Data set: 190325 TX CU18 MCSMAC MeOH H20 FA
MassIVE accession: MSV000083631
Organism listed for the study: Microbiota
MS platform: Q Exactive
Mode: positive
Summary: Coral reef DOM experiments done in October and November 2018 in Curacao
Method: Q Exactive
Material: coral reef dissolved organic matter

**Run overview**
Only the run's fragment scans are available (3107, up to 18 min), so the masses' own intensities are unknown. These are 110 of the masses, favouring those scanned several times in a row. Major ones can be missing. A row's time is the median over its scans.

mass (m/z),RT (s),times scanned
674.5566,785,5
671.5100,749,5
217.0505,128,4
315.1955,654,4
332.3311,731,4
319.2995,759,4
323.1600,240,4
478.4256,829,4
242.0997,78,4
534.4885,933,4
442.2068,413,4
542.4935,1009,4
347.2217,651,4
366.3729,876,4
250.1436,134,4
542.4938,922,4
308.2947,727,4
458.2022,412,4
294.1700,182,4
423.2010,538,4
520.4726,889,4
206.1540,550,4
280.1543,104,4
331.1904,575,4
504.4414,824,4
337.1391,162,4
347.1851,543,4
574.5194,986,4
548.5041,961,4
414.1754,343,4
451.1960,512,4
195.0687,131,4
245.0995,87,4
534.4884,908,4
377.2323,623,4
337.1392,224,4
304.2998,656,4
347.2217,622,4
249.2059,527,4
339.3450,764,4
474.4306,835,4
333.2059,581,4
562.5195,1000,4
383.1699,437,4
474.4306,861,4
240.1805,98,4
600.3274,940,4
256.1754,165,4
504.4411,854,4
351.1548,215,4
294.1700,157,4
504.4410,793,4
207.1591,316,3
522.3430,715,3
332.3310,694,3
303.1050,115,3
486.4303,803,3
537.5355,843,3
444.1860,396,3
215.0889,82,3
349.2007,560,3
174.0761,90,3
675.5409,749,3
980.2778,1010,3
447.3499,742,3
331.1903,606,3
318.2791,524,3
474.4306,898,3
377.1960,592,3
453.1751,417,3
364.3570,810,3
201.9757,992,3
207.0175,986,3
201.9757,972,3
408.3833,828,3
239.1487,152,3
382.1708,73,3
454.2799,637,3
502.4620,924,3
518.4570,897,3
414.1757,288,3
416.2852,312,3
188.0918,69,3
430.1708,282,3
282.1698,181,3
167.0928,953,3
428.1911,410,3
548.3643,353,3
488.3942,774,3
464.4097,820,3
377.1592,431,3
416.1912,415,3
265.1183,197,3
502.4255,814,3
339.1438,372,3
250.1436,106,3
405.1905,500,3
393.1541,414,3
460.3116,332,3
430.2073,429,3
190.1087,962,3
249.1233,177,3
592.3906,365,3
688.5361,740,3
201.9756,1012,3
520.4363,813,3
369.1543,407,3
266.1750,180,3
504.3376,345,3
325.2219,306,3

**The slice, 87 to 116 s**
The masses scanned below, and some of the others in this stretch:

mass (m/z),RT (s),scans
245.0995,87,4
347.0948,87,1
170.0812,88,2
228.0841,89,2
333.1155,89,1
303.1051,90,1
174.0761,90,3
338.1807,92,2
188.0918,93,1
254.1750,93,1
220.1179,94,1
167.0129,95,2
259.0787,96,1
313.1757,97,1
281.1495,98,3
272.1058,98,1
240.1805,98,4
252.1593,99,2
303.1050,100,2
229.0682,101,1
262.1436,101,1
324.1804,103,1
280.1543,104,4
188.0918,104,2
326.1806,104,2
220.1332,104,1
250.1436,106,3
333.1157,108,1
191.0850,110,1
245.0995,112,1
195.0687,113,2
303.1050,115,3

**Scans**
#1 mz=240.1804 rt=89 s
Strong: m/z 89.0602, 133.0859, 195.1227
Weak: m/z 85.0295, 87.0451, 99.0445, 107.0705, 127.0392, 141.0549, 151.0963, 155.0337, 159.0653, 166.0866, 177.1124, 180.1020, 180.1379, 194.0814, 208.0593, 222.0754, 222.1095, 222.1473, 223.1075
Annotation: Ion C10H26NO5+, likely [M+NH4]+ of C10H22O5; structure open. (p = 0.91).
Possible structures for C10H22O5 [M+NH4]+ (probability): 43% 3,6,9,12-Tetraoxatetradecan-1-ol, CCOCCOCCOCCOCCO | 57% none of these
Peak assignments: 195.1227: C8H19O5+ (loss of C2H7N) | 177.1124: C8H17O4+ | 151.0963: C6H15O4+ (loss of C4H11NO) | 107.0705: C4H11O3+ | 99.0445: C5H7O2+ | 89.0602: C4H9O2+

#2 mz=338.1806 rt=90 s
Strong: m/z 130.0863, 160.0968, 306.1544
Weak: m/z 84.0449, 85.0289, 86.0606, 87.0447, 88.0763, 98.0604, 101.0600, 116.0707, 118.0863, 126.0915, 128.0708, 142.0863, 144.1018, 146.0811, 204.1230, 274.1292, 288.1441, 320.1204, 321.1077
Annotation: Ion C14H28NO8+, likely [M+H]+ of C14H27NO8; structure open. (p = 0.96).
Peak assignments: 288.1441: C13H22NO6+ | 274.1292: C12H20NO6+ | 204.1230: C9H18NO4+ | 160.0968: C7H14NO3+ | 146.0811: C6H12NO3+ | 144.1018: C7H14NO2+ | 142.0863: C7H12NO2+ | 130.0863: C6H12NO2+ | 128.0708: C6H10NO2+ | 126.0915: C7H12NO+ | 118.0863: C5H12NO2+ | 116.0707: C5H10NO2+ | 101.0600: C5H9O2+ | 98.0604: C5H8NO+ | 88.0763: C4H10NO+ | 87.0447: C4H7O2+ | 86.0606: C4H8NO+ | 85.0289: C4H5O2+ | 84.0449: C4H6NO+

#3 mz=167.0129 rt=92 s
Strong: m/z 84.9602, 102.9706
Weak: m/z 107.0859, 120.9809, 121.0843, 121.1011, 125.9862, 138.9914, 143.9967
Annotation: Reads as inorganic or metal-containing ion. (p = 0.80)

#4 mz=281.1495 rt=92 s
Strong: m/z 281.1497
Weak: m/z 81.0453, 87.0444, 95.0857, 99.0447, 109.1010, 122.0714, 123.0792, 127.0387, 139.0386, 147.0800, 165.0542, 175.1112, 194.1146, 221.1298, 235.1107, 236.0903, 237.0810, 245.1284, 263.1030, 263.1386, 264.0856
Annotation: Composition C14H21N2O4+; not identified further. (p = 1.00).
Peak assignments: 281.1497: C14H21N2O4+ (precursor) | 263.1386: C14H19N2O3+ (loss of H2O) | 245.1284: C14H17N2O2+ (loss of 2 H2O) | 165.0542: C9H9O3+ | 127.0387: C6H7O3+ | 99.0447: C5H7O2+ | 81.0453: C4H5N2+

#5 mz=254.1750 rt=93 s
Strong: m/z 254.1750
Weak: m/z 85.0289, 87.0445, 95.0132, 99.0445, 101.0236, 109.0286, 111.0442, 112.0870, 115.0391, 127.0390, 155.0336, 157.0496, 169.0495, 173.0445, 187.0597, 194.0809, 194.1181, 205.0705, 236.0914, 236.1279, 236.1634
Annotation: Best ion formula, uncertain: C14H24NO3+. (p = 0.65).
Peak assignments: 254.1750: C14H24NO3+ (precursor) | 127.0390: C6H7O3+ | 99.0445: C5H7O2+ | 95.0132: C5H3O2+ | 87.0445: C4H7O2+ | 85.0289: C4H5O2+

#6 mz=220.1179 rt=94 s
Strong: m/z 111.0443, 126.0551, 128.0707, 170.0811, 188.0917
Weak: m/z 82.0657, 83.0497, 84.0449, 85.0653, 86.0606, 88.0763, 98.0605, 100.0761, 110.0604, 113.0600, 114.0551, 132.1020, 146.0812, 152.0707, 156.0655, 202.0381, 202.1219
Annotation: Ion C9H18NO5+, likely [M+H]+ of C9H17NO5; structure open. (p = 0.98). Likely class: Organooxygen compounds.
Peak assignments: 188.0917: C8H14NO4+ (loss of CH4O) | 170.0811: C8H12NO3+ | 156.0655: C7H10NO3+ | 152.0707: C8H10NO2+ | 146.0812: C6H12NO3+ (loss of C3H6O2) | 132.1020: C6H14NO2+ (loss of C3H4O3) | 128.0707: C6H10NO2+ (loss of C3H8O3) | 126.0551: C6H8NO2+ | 114.0551: C5H8NO2+ | 113.0600: C6H9O2+ | 111.0443: C6H7O2+ | 110.0604: C6H8NO+ | 100.0761: C5H10NO+ | 98.0605: C5H8NO+ | 88.0763: C4H10NO+ | 86.0606: C4H8NO+ | 85.0653: C5H9O+ | 84.0449: C4H6NO+ | 83.0497: C5H7O+ | 82.0657: C5H8N+

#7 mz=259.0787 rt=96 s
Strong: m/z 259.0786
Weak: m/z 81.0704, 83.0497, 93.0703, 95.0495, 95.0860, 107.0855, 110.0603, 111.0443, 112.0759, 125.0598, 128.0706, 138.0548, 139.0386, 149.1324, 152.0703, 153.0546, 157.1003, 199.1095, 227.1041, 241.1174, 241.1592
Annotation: Low-mass fragments fit 138.0548 C7H8NO2+, 128.0706 C6H10NO2+, 112.0759 C6H10NO+, 110.0603 C6H8NO+, 107.0855 C8H11+, 95.0860 C7H11+, 95.0495 C6H7O+, 93.0703 C7H9+, 83.0497 C5H7O+, 81.0704 C6H9+.

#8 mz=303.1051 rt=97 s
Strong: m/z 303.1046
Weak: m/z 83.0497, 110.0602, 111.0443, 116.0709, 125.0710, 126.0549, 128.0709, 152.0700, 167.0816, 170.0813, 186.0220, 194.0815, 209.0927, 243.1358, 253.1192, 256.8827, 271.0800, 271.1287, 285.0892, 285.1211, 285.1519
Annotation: Losses from the precursor: CH4O to 271.0800. Low-mass fragments fit 170.0813 C8H12NO3+, 167.0816 C8H11N2O2+, 128.0709 C6H10NO2+, 126.0549 C6H8NO2+, 125.0710 C6H9N2O+, 116.0709 C5H10NO2+, 111.0443 C6H7O2+, 110.0602 C6H8NO+, 83.0497 C5H7O+.

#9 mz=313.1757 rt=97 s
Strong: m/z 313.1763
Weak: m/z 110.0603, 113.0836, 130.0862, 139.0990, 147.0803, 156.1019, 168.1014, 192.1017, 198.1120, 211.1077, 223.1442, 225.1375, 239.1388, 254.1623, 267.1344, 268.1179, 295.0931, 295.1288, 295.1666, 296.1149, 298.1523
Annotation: Best ion formula, uncertain: C15H25N2O5+. (p = 0.75).
Peak assignments: 313.1763: C15H25N2O5+ (precursor) | 295.1666: C15H23N2O4+ (loss of H2O) | 254.1623: C13H22N2O3+• | 239.1388: C12H19N2O3+ (loss of C3H6O2) | 223.1442: C12H19N2O2+ (loss of C3H6O3) | 211.1077: C10H15N2O3+ | 192.1017: C11H14NO2+ | 168.1014: C9H14NO2+ | 156.1019: C8H14NO2+ | 130.0862: C6H12NO2+ | 110.0603: C6H8NO+

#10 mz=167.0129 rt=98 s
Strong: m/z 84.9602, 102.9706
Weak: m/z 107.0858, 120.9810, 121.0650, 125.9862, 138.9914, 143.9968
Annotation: Reads as inorganic or metal-containing ion. (p = 0.80)

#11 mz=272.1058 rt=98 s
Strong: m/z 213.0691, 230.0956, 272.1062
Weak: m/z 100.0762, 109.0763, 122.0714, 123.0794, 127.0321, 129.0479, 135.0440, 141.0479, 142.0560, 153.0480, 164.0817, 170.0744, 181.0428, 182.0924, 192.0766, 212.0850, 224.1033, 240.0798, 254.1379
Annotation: Ion C11H18N3O3S+, likely [M+H]+ of C11H17N3O3S; structure open. (p = 0.99).
Possible structures for C11H17N3O3S [M+H]+ (probability): 11% COC(=O)C(Cc1c(SC)ncn1C)NC(C)=O (in silico) | 89% none of these
Peak assignments: 272.1062: C11H18N3O3S+ (precursor) | 240.0798: C10H14N3O2S+ (loss of CH4O) | 230.0956: C9H16N3O2S+ (loss of C2H2O) | 224.1033: C10H14N3O3+ (loss of CH4S) | 213.0691: C9H13N2O2S+ (loss of C2H5NO) | 212.0850: C9H14N3OS+ (loss of C2H4O2) | 192.0766: C9H10N3O2+ | 182.0924: C8H12N3O2+ (loss of C3H6OS) | 181.0428: C8H9N2OS+ (loss of C3H9NO2) | 170.0744: C7H12N3S+ | 141.0479: C6H9N2S+ | 135.0440: C8H7O2+ | 129.0479: C5H9N2S+ | 127.0321: C5H7N2S+ | 122.0714: C6H8N3+ | 109.0763: C6H9N2+

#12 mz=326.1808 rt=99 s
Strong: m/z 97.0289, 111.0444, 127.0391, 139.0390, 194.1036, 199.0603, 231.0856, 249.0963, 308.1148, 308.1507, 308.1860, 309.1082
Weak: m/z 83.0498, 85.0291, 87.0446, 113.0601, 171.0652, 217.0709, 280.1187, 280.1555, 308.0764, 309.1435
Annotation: Best ion formula, uncertain: C13H28NO8+. This spectrum alone may not be enough to confirm it. (p = 0.71).
Peak assignments: 194.1036: C7H16NO5+ | 171.0652: C8H11O4+ | 139.0390: C7H7O3+ | 127.0391: C6H7O3+ | 113.0601: C6H9O2+ | 111.0444: C6H7O2+ | 97.0289: C5H5O2+ | 87.0446: C4H7O2+ | 85.0291: C4H5O2+ | 83.0498: C5H7O+

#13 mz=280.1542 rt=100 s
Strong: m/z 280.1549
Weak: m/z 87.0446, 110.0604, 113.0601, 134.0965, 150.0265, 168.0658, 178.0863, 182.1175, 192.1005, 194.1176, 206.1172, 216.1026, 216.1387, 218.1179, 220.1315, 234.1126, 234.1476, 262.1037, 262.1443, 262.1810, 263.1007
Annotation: Composition C15H22NO4+; not identified further. (p = 0.95).
Peak assignments: 280.1549: C15H22NO4+ (precursor) | 262.1443: C15H20NO3+ (loss of H2O) | 234.1126: C13H16NO3+ (loss of C2H6O) | 218.1179: C13H16NO2+ (loss of C2H6O2) | 216.1387: C14H18NO+ (loss of CH2O2 + H2O) | 216.1026: C13H14NO2+ | 206.1172: C12H16NO2+ (loss of C3H6O2) | 194.1176: C11H16NO2+ (loss of C4H6O2) | 182.1175: C10H16NO2+ (loss of C5H6O2) | 178.0863: C10H12NO2+ | 168.0658: C8H10NO3+ | 134.0965: C9H12N+ | 113.0601: C6H9O2+ | 110.0604: C6H8NO+ | 87.0446: C4H7O2+

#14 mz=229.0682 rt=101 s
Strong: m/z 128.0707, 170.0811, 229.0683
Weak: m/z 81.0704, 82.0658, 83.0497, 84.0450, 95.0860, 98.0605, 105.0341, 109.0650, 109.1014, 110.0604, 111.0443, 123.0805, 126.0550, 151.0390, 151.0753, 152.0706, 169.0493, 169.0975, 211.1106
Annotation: Best ion formula, uncertain: C8H14NaO6+. This spectrum alone may not be enough to confirm it.

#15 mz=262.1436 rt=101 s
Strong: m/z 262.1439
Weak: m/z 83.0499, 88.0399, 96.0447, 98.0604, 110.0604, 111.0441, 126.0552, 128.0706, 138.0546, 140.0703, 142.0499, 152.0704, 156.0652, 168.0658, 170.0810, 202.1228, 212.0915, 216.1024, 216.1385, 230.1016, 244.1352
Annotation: Composition C15H20NO3+; not identified further. This ion alone may not settle the call. (p = 0.92).
Peak assignments: 262.1439: C15H20NO3+ (precursor) | 216.1385: C14H18NO+ (loss of CH2O2) | 216.1024: C13H14NO2+ (loss of C2H6O) | 202.1228: C13H16NO+ (loss of C2H4O2) | 170.0810: C8H12NO3+ (loss of C7H8) | 168.0658: C8H10NO3+ (loss of C7H10) | 156.0652: C7H10NO3+ | 152.0704: C8H10NO2+ | 142.0499: C6H8NO3+ | 140.0703: C7H10NO2+ | 138.0546: C7H8NO2+ | 128.0706: C6H10NO2+ | 126.0552: C6H8NO2+ | 111.0441: C6H7O2+ | 110.0604: C6H8NO+ | 98.0604: C5H8NO+ | 96.0447: C5H6NO+ | 88.0399: C3H6NO2+ | 83.0499: C5H7O+

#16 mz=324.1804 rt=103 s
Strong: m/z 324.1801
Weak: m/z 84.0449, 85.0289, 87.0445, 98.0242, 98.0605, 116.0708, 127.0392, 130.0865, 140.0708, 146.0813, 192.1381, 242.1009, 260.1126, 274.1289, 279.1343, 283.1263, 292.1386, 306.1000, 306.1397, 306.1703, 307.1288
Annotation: Best ion formula, uncertain: C17H26NO5+. This spectrum alone may not be enough to confirm it.

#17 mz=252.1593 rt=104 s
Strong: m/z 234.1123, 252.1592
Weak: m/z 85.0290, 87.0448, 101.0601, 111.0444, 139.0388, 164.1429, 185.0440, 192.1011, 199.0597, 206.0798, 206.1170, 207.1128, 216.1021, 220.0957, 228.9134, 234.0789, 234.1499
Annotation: Best ion formula, uncertain: C14H22NO3+. This spectrum alone may not be enough to confirm it.

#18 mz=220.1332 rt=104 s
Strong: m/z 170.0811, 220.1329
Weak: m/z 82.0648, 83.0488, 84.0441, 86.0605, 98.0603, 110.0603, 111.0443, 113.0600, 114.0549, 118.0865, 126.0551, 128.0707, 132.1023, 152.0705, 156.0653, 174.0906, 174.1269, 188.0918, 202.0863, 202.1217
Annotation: Ion C13H18NO2+, likely [M+H]+ of C13H17NO2; structure open. (p = 0.77).
Peak assignments: 220.1329: C13H18NO2+ (precursor) | 152.0705: C8H10NO2+ (loss of C5H8) | 132.1023: C6H14NO2+ (loss of C7H4) | 128.0707: C6H10NO2+ (loss of C7H8) | 126.0551: C6H8NO2+ (loss of C7H10) | 118.0865: C5H12NO2+ | 114.0549: C5H8NO2+ | 113.0600: C6H9O2+ | 111.0443: C6H7O2+ | 110.0603: C6H8NO+ | 98.0603: C5H8NO+ | 86.0605: C4H8NO+ | 84.0441: C4H6NO+ | 83.0488: C5H7O+ | 82.0648: C5H8N+

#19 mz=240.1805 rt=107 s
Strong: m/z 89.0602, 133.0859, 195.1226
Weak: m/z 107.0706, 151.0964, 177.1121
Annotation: [M+NH4]+ of C10H22O5, probably 3,6,9,12-Tetraoxatetradecan-1-ol, CCOCCOCCOCCOCCO. (p = 0.73). Likely class: Organooxygen compounds.
Possible structures for C10H22O5 [M+NH4]+ (probability): 73% 3,6,9,12-Tetraoxatetradecan-1-ol, CCOCCOCCOCCOCCO | 27% none of these
Peak assignments: 195.1226: C8H19O5+ (loss of C2H7N) | 177.1121: C8H17O4+ | 151.0964: C6H15O4+ (loss of C4H11NO) | 107.0706: C4H11O3+ | 89.0602: C4H9O2+

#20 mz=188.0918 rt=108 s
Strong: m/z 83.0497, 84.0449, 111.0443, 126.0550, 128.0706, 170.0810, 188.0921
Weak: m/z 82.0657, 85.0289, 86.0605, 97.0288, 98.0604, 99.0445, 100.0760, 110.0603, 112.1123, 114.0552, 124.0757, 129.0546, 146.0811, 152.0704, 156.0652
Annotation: Composition C8H14NO4+; not identified further. (p = 1.00). Likely class: Organooxygen compounds.
Peak assignments: 188.0921: C8H14NO4+ (precursor) | 170.0810: C8H12NO3+ (loss of H2O) | 156.0652: C7H10NO3+ (loss of CH4O) | 152.0704: C8H10NO2+ (loss of 2 H2O) | 146.0811: C6H12NO3+ (loss of C2H2O) | 129.0546: C6H9O3+ (loss of C2H5NO) | 128.0706: C6H10NO2+ (loss of C2H4O2) | 126.0550: C6H8NO2+ (loss of C2H6O2) | 124.0757: C7H10NO+ (loss of CH2O2 + H2O) | 114.0552: C5H8NO2+ (loss of C3H6O2) | 111.0443: C6H7O2+ (loss of C2H7NO2) | 110.0603: C6H8NO+ (loss of C2H6O3) | 100.0760: C5H10NO+ (loss of C3H4O3) | 99.0445: C5H7O2+ (loss of C3H7NO2) | 98.0604: C5H8NO+ (loss of C3H6O3) | 97.0288: C5H5O2+ (loss of C3H9NO2) | 86.0605: C4H8NO+ | 85.0289: C4H5O2+ | 84.0449: C4H6NO+ | 83.0497: C5H7O+ | 82.0657: C5H8N+

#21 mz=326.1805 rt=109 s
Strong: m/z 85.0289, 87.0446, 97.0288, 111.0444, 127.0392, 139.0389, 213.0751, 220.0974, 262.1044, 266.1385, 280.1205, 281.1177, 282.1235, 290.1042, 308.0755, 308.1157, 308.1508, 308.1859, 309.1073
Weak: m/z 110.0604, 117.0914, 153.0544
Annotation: Low-mass fragments fit 127.0392 C6H7O3+, 117.0914 C6H13O2+, 111.0444 C6H7O2+, 110.0604 C6H8NO+, 97.0288 C5H5O2+, 87.0446 C4H7O2+, 85.0289 C4H5O2+.

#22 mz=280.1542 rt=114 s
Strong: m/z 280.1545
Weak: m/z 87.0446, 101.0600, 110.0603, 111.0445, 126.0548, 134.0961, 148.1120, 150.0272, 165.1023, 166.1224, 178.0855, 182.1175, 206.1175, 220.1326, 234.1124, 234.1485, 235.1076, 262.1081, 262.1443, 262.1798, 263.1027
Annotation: Composition C15H22NO4+; not identified further. (p = 0.95).
Peak assignments: 280.1545: C15H22NO4+ (precursor) | 262.1443: C15H20NO3+ (loss of H2O) | 234.1485: C14H20NO2+ (loss of CH2O2) | 234.1124: C13H16NO3+ (loss of C2H6O) | 206.1175: C12H16NO2+ (loss of C3H6O2) | 182.1175: C10H16NO2+ (loss of C5H6O2) | 166.1224: C10H16NO+ | 148.1120: C10H14N+ | 134.0961: C9H12N+ | 126.0548: C6H8NO2+ | 111.0445: C6H7O2+ | 110.0603: C6H8NO+ | 101.0600: C5H9O2+ | 87.0446: C4H7O2+

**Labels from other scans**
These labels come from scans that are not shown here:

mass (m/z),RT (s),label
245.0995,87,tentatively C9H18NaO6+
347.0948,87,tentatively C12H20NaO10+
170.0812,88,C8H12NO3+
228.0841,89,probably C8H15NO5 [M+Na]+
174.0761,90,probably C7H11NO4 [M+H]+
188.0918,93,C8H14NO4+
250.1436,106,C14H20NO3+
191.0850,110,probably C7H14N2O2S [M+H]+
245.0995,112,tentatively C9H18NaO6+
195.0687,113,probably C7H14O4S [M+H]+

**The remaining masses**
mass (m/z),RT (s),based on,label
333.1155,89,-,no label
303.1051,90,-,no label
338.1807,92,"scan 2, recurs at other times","probably C14H27NO8 [M+H]+ (perhaps background, or a peak's tail)"
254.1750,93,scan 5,tentatively C14H24NO3+
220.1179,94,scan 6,probably C9H17NO5 [M+H]+
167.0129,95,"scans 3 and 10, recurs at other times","probably an inorganic or metal-containing ion (perhaps background, or a peak's tail)"
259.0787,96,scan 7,no label
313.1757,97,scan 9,tentatively C15H25N2O5+
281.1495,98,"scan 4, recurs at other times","C14H21N2O4+ (perhaps background, or a peak's tail)"
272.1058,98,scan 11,probably C11H17N3O3S [M+H]+
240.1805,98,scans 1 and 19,"likely 3,6,9,12-Tetraoxatetradecan-1-ol, C10H22O5 [M+NH4]+, usually a lab contaminant"
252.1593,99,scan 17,tentatively C14H22NO3+
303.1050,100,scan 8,no label
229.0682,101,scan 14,tentatively C8H14NaO6+
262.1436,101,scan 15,probably C15H20NO3+
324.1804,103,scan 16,tentatively C17H26NO5+
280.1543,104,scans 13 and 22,C15H22NO4+
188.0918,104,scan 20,C8H14NO4+
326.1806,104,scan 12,tentatively C13H28NO8+
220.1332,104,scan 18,probably C13H17NO2 [M+H]+
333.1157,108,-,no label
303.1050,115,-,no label